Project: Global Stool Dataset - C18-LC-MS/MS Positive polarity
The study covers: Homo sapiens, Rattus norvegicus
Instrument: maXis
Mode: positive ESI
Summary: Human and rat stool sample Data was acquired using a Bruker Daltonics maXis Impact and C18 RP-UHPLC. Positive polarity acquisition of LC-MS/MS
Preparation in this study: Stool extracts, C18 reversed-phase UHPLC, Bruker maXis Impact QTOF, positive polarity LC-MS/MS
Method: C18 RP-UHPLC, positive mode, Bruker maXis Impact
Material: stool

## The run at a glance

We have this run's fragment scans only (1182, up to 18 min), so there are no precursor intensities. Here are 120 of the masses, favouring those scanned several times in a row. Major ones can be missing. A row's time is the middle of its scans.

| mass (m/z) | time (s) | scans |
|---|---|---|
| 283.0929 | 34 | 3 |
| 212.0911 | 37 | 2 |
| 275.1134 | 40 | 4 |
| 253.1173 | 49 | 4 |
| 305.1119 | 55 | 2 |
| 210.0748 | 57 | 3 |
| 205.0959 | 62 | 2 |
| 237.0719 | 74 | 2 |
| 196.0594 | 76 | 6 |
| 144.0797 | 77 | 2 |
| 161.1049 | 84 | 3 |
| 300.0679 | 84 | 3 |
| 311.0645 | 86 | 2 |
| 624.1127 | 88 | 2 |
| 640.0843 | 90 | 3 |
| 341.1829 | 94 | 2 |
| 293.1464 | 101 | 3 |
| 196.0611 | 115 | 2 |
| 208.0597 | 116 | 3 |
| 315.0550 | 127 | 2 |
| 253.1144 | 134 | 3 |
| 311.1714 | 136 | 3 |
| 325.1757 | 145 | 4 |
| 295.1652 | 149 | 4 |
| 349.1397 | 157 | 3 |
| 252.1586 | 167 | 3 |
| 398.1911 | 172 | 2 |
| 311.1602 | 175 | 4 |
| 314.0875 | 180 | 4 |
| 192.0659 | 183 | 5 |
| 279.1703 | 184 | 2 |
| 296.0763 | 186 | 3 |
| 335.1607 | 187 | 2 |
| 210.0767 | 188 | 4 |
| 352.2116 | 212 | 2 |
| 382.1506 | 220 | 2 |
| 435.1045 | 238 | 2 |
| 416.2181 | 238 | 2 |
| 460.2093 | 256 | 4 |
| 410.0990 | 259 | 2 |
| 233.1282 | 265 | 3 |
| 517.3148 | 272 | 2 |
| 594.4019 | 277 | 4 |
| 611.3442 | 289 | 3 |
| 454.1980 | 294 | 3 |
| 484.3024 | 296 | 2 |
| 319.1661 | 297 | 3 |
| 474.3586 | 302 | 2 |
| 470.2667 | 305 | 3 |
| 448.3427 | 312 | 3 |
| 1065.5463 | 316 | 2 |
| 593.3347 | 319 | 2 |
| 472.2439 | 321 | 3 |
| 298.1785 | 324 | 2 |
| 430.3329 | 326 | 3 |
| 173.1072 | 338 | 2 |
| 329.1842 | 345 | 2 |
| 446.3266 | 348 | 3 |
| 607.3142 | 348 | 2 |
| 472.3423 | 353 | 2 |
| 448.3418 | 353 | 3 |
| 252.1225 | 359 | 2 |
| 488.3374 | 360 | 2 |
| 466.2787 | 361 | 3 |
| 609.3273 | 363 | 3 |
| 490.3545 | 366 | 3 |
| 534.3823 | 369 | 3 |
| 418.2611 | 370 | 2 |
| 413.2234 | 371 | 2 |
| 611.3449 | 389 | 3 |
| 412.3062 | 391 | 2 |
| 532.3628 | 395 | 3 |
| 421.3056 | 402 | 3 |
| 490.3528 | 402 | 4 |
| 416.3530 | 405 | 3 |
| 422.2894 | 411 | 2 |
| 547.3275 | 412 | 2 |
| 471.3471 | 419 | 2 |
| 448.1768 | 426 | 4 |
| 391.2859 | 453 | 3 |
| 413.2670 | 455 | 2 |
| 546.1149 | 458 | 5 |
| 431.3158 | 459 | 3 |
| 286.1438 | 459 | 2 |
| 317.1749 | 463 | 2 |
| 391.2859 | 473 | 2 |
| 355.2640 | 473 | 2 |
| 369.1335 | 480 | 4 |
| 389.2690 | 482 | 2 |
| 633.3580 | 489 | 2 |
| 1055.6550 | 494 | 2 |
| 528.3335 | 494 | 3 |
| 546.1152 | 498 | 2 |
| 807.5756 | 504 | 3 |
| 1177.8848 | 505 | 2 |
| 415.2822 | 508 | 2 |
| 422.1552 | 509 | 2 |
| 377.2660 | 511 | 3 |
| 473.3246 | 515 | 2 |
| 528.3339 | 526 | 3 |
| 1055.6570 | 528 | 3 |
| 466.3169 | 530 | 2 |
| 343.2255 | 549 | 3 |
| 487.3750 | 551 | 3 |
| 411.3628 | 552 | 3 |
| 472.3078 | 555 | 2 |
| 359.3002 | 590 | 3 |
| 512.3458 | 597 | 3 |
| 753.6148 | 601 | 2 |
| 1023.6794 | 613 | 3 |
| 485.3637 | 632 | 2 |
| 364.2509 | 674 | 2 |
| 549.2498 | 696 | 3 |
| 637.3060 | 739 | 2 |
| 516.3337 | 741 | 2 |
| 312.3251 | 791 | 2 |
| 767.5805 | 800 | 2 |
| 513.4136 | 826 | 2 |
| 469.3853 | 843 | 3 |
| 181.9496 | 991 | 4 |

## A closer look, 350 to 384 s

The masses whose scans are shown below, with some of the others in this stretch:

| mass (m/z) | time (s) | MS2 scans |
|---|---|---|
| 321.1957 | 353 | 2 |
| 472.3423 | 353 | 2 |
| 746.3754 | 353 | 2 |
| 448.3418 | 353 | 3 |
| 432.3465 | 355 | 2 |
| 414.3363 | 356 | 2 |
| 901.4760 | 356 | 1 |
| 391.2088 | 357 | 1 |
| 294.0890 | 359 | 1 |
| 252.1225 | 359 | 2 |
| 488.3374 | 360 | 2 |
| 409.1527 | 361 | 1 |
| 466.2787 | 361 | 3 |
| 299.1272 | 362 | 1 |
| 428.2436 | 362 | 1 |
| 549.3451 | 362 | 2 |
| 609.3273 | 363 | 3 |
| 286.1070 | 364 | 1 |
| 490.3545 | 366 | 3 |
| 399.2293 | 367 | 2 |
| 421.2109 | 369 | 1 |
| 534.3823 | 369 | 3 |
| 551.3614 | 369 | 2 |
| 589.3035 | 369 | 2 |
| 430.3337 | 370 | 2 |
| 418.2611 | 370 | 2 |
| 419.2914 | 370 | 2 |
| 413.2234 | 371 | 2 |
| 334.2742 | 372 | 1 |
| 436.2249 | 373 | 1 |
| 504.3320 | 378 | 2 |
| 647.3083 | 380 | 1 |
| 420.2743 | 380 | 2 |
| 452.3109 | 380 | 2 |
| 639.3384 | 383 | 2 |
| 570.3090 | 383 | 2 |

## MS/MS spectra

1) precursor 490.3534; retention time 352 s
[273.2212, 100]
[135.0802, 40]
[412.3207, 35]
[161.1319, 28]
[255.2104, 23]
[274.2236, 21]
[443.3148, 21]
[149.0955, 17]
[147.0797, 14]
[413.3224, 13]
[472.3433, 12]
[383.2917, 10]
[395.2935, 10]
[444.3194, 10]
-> C29H48NO5+; most likely C29H47NO5 as [M+H]+. No structure assigned. Likely class: Steroids and steroid derivatives.
Assigned peaks: 135.0802 = C9H11O+ | 147.0797 = C10H11O+ | 149.0955 = C10H13O+ | 161.1319 = C12H17+ | 255.2104 = C19H27+ | 273.2212 = C19H29O+ | 383.2917 = C26H39O2+ (loss of C3H9NO3) | 395.2935 = C27H39O2+ | 412.3207 = C27H42NO2+ (loss of C2H6O3) | 443.3148 = C28H43O4+ (loss of CH5NO) | 472.3433 = C29H46NO4+ (loss of H2O)
Ranked candidates for C29H47NO5 [M+H]+: CC(=O)OC1CC(CO)CNC12OC1CC3C4CCC5CC(O)CCC5(C)C4CCC3(C)C1C2C (in silico) (0.10) | other (0.90)

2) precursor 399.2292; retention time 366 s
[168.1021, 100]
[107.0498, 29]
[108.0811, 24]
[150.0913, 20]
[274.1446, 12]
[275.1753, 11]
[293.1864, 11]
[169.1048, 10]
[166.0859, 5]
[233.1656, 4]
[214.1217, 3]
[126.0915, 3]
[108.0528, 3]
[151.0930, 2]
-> C23H31N2O4+; most likely C23H30N2O4 as [M+H]+. No structure assigned.
Assigned peaks: 107.0498 = C7H7O+ | 108.0811 = C7H10N+ | 150.0913 = C9H12NO+ | 166.0859 = C9H12NO2+ | 168.1021 = C9H14NO2+ | 233.1656 = C14H21N2O+ (loss of C9H10O3) | 274.1446 = C16H20NO3+ (loss of C7H11NO) | 275.1753 = C16H23N2O2+ (loss of C7H8O2) | 293.1864 = C16H25N2O3+ (loss of C7H6O)

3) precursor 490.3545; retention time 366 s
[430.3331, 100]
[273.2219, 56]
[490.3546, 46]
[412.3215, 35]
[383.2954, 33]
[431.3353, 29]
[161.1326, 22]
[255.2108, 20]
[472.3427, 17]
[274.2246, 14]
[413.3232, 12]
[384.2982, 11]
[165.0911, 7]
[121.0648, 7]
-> C29H48NO5+; most likely C29H47NO5 as [M+H]+. No structure assigned. Likely class: Steroids and steroid derivatives.
Assigned peaks: 121.0648 = C8H9O+ | 161.1326 = C12H17+ | 165.0911 = C10H13O2+ | 255.2108 = C19H27+ | 273.2219 = C19H29O+ | 383.2954 = C26H39O2+ (loss of C3H9NO3) | 412.3215 = C27H42NO2+ (loss of C2H6O3) | 430.3331 = C27H44NO3+ (loss of C2H4O2) | 472.3427 = C29H46NO4+ (loss of H2O) | 490.3546 = C29H48NO5+ (precursor)
Ranked candidates for C29H47NO5 [M+H]+: CC(=O)OC1CC(CO)CNC12OC1CC3C4CCC5CC(O)CCC5(C)C4CCC3(C)C1C2C (in silico) (0.15) | CC(=O)OC1CCC2(C)C(CCC3C2CCC2(C)C3CC3OC4(NCC(CO)CC4O)C(C)C32)C1 (in silico) (0.03) | other (0.82)

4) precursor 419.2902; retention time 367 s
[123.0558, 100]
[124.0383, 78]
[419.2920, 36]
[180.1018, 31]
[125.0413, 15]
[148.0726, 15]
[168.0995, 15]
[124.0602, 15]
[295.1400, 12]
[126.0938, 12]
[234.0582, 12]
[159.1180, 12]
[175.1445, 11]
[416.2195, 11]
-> Formula: undetermined. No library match.

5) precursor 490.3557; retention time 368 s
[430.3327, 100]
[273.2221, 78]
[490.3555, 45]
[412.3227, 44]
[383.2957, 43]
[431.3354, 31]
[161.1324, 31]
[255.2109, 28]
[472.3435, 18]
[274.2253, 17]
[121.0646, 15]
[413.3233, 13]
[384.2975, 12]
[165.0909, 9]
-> C29H48NO5+; most likely C29H47NO5 as [M+H]+. No structure assigned. Likely class: Steroids and steroid derivatives.
Assigned peaks: 121.0646 = C8H9O+ | 161.1324 = C12H17+ | 165.0909 = C10H13O2+ | 255.2109 = C19H27+ | 273.2221 = C19H29O+ | 383.2957 = C26H39O2+ (loss of C3H9NO3) | 412.3227 = C27H42NO2+ (loss of C2H6O3) | 430.3327 = C27H44NO3+ (loss of C2H4O2) | 472.3435 = C29H46NO4+ (loss of H2O) | 490.3555 = C29H48NO5+ (precursor)
Ranked candidates for C29H47NO5 [M+H]+: CC(=O)OC1CC(CO)CNC12OC1CC3C4CCC5CC(O)CCC5(C)C4CCC3(C)C1C2C (in silico) (0.15) | CC(=O)OC1CCC2(C)C(CCC3C2CCC2(C)C3CC3OC4(NCC(CO)CC4O)C(C)C32)C1 (in silico) (0.03) | other (0.82)

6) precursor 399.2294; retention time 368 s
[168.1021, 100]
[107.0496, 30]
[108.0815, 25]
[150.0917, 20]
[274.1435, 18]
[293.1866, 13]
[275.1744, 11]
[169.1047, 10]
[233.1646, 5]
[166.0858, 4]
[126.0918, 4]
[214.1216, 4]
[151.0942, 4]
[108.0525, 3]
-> C23H31N2O4+; most likely C23H30N2O4 as [M+H]+. No structure assigned.
Assigned peaks: 107.0496 = C7H7O+ | 108.0815 = C7H10N+ | 126.0918 = C7H12NO+ | 150.0917 = C9H12NO+ | 166.0858 = C9H12NO2+ | 168.1021 = C9H14NO2+ | 233.1646 = C14H21N2O+ (loss of C9H10O3) | 274.1435 = C16H20NO3+ (loss of C7H11NO) | 275.1744 = C16H23N2O2+ (loss of C7H8O2) | 293.1866 = C16H25N2O3+ (loss of C7H6O)

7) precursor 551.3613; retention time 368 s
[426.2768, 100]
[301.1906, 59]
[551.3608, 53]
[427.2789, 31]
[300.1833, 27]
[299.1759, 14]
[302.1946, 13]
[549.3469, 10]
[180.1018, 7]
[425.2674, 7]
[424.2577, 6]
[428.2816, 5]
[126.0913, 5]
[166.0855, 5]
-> Best ion formula, uncertain: C32H47N4O4+.
Assigned peaks: 126.0913 = C7H12NO+ | 166.0855 = C9H12NO2+ | 180.1018 = C10H14NO2+ | 299.1759 = C18H23N2O2+ | 301.1906 = C18H25N2O2+ | 424.2577 = C25H34N3O3+ (loss of C7H13NO) | 425.2674 = C27H37O4+ (loss of C5H10N4) | 551.3608 = C32H47N4O4+ (precursor)

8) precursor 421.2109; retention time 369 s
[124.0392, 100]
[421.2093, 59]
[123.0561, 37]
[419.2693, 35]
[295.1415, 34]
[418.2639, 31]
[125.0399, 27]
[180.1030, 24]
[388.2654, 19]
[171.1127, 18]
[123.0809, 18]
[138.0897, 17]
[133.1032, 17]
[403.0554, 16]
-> Appears at about the same time as scan 2, and together they fit one molecule, C23H30N2O4, as [M+H]+ there and [M+Na]+ here. So this ion is probably C23H30N2NaO4+.

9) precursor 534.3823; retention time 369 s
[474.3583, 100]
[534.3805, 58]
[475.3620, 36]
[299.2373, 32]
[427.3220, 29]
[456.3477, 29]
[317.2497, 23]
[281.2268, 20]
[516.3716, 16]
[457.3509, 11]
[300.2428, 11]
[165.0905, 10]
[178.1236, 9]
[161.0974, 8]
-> C31H52NO6+; most likely C31H51NO6 as [M+H]+. No structure assigned.
Assigned peaks: 165.0905 = C10H13O2+ | 178.1236 = C11H16NO+ | 281.2268 = C21H29+ | 299.2373 = C21H31O+ | 427.3220 = C28H43O3+ (loss of C3H9NO3) | 456.3477 = C29H46NO3+ (loss of C2H6O3) | 474.3583 = C29H48NO4+ (loss of C2H4O2) | 534.3805 = C31H52NO6+ (precursor)

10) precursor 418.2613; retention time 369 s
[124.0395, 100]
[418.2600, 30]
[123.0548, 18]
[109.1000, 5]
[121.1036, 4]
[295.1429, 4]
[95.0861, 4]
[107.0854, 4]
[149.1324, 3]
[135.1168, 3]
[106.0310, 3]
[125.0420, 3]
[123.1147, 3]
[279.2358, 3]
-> Best ion formula, uncertain: C21H40NO5S+. A better scan would help confirm this.
Assigned peaks: 109.1000 = C8H13+ | 124.0395 = C6H6NO2+ | 418.2600 = C21H40NO5S+ (precursor)

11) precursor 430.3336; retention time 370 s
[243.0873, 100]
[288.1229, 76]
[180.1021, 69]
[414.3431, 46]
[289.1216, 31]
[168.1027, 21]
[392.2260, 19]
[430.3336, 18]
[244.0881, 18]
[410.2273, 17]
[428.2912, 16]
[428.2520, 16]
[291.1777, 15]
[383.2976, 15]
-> Best ion formula, uncertain: C27H44NO3+. A better scan would help confirm this. Some main peaks are unassigned, so the spectrum may be mixed.

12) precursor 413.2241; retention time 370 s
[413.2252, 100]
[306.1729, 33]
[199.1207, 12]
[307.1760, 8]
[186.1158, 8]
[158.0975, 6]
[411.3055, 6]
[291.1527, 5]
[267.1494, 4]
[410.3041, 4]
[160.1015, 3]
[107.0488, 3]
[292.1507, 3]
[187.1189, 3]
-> Formula: undetermined. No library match.

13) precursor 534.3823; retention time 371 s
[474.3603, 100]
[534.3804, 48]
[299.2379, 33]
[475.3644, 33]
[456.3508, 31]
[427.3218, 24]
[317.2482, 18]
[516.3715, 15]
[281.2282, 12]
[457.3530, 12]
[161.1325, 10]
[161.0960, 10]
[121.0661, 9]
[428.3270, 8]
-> C31H52NO6+; most likely C31H51NO6 as [M+H]+. No structure assigned.
Assigned peaks: 161.0960 = C11H13O+ | 161.1325 = C12H17+ | 299.2379 = C21H31O+ | 317.2482 = C21H33O2+ | 427.3218 = C28H43O3+ (loss of C3H9NO3) | 474.3603 = C29H48NO4+ (loss of C2H4O2) | 516.3715 = C31H50NO5+ (loss of H2O) | 534.3804 = C31H52NO6+ (precursor)

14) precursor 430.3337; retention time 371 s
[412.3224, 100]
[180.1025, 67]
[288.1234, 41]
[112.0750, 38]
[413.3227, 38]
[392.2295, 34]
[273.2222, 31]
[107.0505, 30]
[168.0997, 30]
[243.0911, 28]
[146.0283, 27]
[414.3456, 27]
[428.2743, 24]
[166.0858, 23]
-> Best ion formula, uncertain: C27H44NO3+. A better scan would help confirm this. Some main peaks are unassigned, so the spectrum may be mixed.

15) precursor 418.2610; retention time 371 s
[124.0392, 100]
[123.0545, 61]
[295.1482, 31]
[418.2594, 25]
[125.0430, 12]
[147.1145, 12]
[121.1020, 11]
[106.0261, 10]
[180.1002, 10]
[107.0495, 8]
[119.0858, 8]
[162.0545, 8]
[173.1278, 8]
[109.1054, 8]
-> Best ion formula, uncertain: C21H40NO5S+. A better scan would help confirm this.
Assigned peaks: 107.0495 = C7H7O+ | 119.0858 = C9H11+ | 121.1020 = C9H13+ | 124.0392 = C6H6NO2+ | 162.0545 = C9H8NO2+ | 180.1002 = C10H14NO2+ | 418.2594 = C21H40NO5S+ (precursor)

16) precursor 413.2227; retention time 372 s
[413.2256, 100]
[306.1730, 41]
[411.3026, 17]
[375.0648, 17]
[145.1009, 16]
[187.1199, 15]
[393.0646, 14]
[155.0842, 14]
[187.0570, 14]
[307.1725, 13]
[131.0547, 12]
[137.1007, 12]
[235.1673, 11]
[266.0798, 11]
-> Fragments with one fitting formula: 145.1009 C11H13+. Formula: undetermined. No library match.

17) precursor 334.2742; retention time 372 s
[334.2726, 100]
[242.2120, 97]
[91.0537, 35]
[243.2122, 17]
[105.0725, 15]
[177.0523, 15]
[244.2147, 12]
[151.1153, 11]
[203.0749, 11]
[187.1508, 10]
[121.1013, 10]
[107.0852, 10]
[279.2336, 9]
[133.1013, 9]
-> Composition C21H36NO2+; not identified further.
Assigned peaks: 91.0537 = C7H7+ | 107.0852 = C8H11+ | 121.1013 = C9H13+ | 133.1013 = C10H13+ | 242.2120 = C14H28NO2+ (loss of C7H8) | 334.2726 = C21H36NO2+ (precursor)

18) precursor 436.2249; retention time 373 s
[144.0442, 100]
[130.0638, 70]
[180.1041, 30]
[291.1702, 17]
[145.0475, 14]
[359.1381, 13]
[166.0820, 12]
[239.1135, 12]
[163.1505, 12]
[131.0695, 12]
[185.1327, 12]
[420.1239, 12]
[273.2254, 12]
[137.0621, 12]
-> C25H30N3O4+; most likely C25H29N3O4 as [M+H]+. No structure assigned. A better scan would help confirm this.
Assigned peaks: 130.0638 = C9H8N+ | 144.0442 = C9H6NO+ | 166.0820 = C4H12N3O4+ | 185.1327 = C14H17+ | 291.1702 = C16H23N2O3+ (loss of C9H7NO) | 359.1381 = C22H19N2O3+

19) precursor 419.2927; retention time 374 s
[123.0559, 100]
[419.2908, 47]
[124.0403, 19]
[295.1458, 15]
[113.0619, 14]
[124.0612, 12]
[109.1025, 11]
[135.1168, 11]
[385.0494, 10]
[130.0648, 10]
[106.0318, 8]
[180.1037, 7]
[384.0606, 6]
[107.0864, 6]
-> Fragments with one fitting formula: 135.1168 C10H15+, 130.0648 C9H8N+, 124.0403 C6H6NO2+, 107.0864 C8H11+. Formula: undetermined. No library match.

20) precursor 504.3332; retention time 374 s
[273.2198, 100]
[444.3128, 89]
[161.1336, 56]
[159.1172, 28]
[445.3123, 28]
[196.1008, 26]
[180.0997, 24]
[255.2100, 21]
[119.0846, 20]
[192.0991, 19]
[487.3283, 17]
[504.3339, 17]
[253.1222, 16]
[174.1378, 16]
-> Best ion formula, uncertain: C29H46NO6+.
Assigned peaks: 119.0846 = C9H11+ | 159.1172 = C12H15+ | 253.1222 = C17H17O2+ | 255.2100 = C19H27+ | 273.2198 = C19H29O+ | 444.3128 = C27H42NO4+ (loss of C2H4O2) | 504.3339 = C29H46NO6+ (precursor)

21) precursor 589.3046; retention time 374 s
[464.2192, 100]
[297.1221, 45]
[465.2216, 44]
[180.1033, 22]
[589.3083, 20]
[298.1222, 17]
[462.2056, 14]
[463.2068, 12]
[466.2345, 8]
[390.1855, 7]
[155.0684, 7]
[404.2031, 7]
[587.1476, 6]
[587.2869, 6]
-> C33H41N4O6+; most likely C33H40N4O6 as [M+H]+. No structure assigned. Likely class: Tetrapyrroles and derivatives.
Assigned peaks: 297.1221 = C17H17N2O3+ | 298.1222 = C21H16NO+ | 404.2031 = C22H30NO6+ (loss of C11H11N3) | 462.2056 = C31H28NO3+ | 463.2068 = C28H31O6+ (loss of C5H10N4)
Ranked candidates for C33H40N4O6 [M+H]+: CCC1=C(C)C(C=c2[nH]c(=Cc3[nH]c(CC4NC(=O)C(C)=C4CC)c(C)c3CCC(=O)O)c(CCC(=O)O)c2C)=NC1=O (0.47) | other (0.53)

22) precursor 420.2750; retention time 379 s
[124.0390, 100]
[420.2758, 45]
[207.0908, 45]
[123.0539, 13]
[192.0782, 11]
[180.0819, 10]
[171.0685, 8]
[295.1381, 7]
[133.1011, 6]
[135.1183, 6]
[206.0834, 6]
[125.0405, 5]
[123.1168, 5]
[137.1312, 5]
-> Best ion formula, uncertain: C24H38NO5+. A better scan would help confirm this.
Assigned peaks: 123.1168 = C9H15+ | 124.0390 = C6H6NO2+ | 133.1011 = C10H13+ | 137.1312 = C10H17+ | 180.0819 = C13H10N+ | 420.2758 = C24H38NO5+ (precursor)

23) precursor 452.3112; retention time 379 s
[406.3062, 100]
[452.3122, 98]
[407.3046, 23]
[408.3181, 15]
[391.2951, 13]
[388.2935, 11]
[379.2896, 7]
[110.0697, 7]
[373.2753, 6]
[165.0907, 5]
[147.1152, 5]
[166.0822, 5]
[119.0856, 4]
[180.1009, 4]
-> C24H42N3O5+; most likely C24H41N3O5 as [M+H]+. No structure assigned.
Assigned peaks: 119.0856 = C9H11+ | 147.1152 = C11H15+ | 165.0907 = C10H13O2+ | 166.0822 = C4H12N3O4+ | 180.1009 = C10H14NO2+ | 388.2935 = C23H38N3O2+ (loss of CH2O2 + H2O) | 391.2951 = C23H39N2O3+ (loss of CH3NO2) | 406.3062 = C23H40N3O3+ (loss of CH2O2) | 408.3181 = C23H42N3O3+ (loss of CO2) | 452.3122 = C24H42N3O5+ (precursor)
Ranked candidates for C24H41N3O5 [M+H]+: O=C(O)CCCCCCCCCCCCCCCCC(=O)NC(Cc1cnc[nH]1)C(=O)O (in silico) (0.17) | other (0.83)

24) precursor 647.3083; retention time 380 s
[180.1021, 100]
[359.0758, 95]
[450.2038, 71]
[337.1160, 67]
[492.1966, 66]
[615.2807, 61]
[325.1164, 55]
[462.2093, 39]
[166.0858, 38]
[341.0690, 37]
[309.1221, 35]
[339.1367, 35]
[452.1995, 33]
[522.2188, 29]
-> Best ion formula, uncertain: C35H43N4O8+. A better scan would help confirm this.
Assigned peaks: 166.0858 = C9H12NO2+ | 180.1021 = C10H14NO2+ | 309.1221 = C18H17N2O3+ | 325.1164 = C18H17N2O4+ | 339.1367 = C24H19O2+ | 462.2093 = C24H32NO8+ (loss of C11H11N3) | 492.1966 = C28H30NO7+ (loss of C7H13N3O) | 522.2188 = C28H32N3O7+ (loss of C7H11NO) | 615.2807 = C34H39N4O7+ (loss of CH4O)

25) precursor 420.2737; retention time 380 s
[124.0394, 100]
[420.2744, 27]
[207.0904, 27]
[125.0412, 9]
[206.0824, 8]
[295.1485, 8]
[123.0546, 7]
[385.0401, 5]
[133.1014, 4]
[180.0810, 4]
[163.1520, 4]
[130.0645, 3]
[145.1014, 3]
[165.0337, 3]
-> Best ion formula, uncertain: C24H38NO5+.
Assigned peaks: 124.0394 = C6H6NO2+ | 206.0824 = C11H12NO3+ | 420.2744 = C24H38NO5+ (precursor)

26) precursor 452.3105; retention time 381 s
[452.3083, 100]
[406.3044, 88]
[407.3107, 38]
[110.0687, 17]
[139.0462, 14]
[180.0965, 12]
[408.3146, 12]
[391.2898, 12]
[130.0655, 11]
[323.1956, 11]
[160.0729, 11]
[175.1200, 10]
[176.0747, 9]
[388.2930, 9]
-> C24H42N3O5+; most likely C24H41N3O5 as [M+H]+. No structure assigned. A better scan would help confirm this.
Assigned peaks: 130.0655 = C9H8N+ | 180.0965 = C5H14N3O4+ | 323.1956 = C17H27N2O4+ (loss of C7H15NO) | 388.2930 = C23H38N3O2+ (loss of CH2O2 + H2O) | 406.3044 = C23H40N3O3+ (loss of CH2O2) | 452.3083 = C24H42N3O5+ (precursor)
Ranked candidates for C24H41N3O5 [M+H]+: O=C(O)CCCCCCCCCCCCCCCCC(=O)NC(Cc1cnc[nH]1)C(=O)O (in silico) (0.13) | other (0.87)

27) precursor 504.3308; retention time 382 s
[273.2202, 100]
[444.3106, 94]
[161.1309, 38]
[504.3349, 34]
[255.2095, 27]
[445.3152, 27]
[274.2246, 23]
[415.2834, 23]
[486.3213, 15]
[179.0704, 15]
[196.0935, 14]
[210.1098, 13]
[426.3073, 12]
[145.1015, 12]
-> C29H46NO6+; most likely C29H45NO6 as [M+H]+. No structure assigned. Likely class: Steroids and steroid derivatives.
Assigned peaks: 145.1015 = C11H13+ | 161.1309 = C12H17+ | 179.0704 = C10H11O3+ | 255.2095 = C19H27+ | 273.2202 = C19H29O+ | 415.2834 = C26H39O4+ (loss of C3H7NO2) | 444.3106 = C27H42NO4+ (loss of C2H4O2) | 486.3213 = C29H44NO5+ (loss of H2O) | 504.3349 = C29H46NO6+ (precursor)
Ranked candidates for C29H45NO6 [M+H]+: CC(=O)OC1CC(C(=O)O)CNC12OC1CC3C4CCC5CC(O)CCC5(C)C4CCC3(C)C1C2C (in silico) (0.11) | other (0.89)

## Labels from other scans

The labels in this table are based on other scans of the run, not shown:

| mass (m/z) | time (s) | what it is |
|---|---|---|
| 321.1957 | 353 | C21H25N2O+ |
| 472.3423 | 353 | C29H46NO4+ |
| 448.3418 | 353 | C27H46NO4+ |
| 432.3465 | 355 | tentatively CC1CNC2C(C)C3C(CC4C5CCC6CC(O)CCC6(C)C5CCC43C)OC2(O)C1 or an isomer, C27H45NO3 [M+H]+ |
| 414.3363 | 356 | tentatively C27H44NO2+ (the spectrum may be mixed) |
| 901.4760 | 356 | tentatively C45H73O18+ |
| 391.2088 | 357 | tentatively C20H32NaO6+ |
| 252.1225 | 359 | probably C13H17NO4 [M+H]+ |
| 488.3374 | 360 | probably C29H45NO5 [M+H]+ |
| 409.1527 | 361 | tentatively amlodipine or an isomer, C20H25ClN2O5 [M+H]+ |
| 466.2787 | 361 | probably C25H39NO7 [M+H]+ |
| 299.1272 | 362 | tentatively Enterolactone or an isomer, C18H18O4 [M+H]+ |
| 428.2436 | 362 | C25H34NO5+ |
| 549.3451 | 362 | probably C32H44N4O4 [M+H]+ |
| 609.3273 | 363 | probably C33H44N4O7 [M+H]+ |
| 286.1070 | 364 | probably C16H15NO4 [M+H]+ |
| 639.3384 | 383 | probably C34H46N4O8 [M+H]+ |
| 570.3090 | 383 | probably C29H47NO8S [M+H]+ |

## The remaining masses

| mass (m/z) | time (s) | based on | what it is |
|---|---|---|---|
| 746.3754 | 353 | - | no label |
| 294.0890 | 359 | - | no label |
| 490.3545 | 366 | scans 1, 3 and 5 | probably C29H47NO5 [M+H]+ |
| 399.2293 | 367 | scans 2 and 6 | probably C23H30N2O4 [M+H]+ |
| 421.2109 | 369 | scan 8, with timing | probably [M+Na]+ of the molecule that gives 399.2293 (C23H30N2O4) |
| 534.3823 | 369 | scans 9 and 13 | probably C31H51NO6 [M+H]+ |
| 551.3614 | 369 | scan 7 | tentatively C32H47N4O4+ |
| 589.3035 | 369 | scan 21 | probably C33H40N4O6 [M+H]+ |
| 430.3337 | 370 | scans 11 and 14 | tentatively C27H44NO3+ (the spectrum may be mixed) |
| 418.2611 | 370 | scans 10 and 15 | tentatively C21H40NO5S+ |
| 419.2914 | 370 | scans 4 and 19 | no label |
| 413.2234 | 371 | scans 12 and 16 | no label |
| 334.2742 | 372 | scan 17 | C21H36NO2+ |
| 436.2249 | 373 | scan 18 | probably C25H29N3O4 [M+H]+ |
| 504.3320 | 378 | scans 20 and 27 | probably C29H45NO6 [M+H]+ |
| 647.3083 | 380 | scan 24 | tentatively C35H43N4O8+ |
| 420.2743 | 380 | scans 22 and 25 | tentatively C24H38NO5+ |
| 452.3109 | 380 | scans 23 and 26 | probably C24H41N3O5 [M+H]+ |

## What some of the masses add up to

- At 367 s, 2 masses probably come from one molecule, C23H30N2O4: 399.2293 [M+H]+ and 421.2109 [M+Na]+.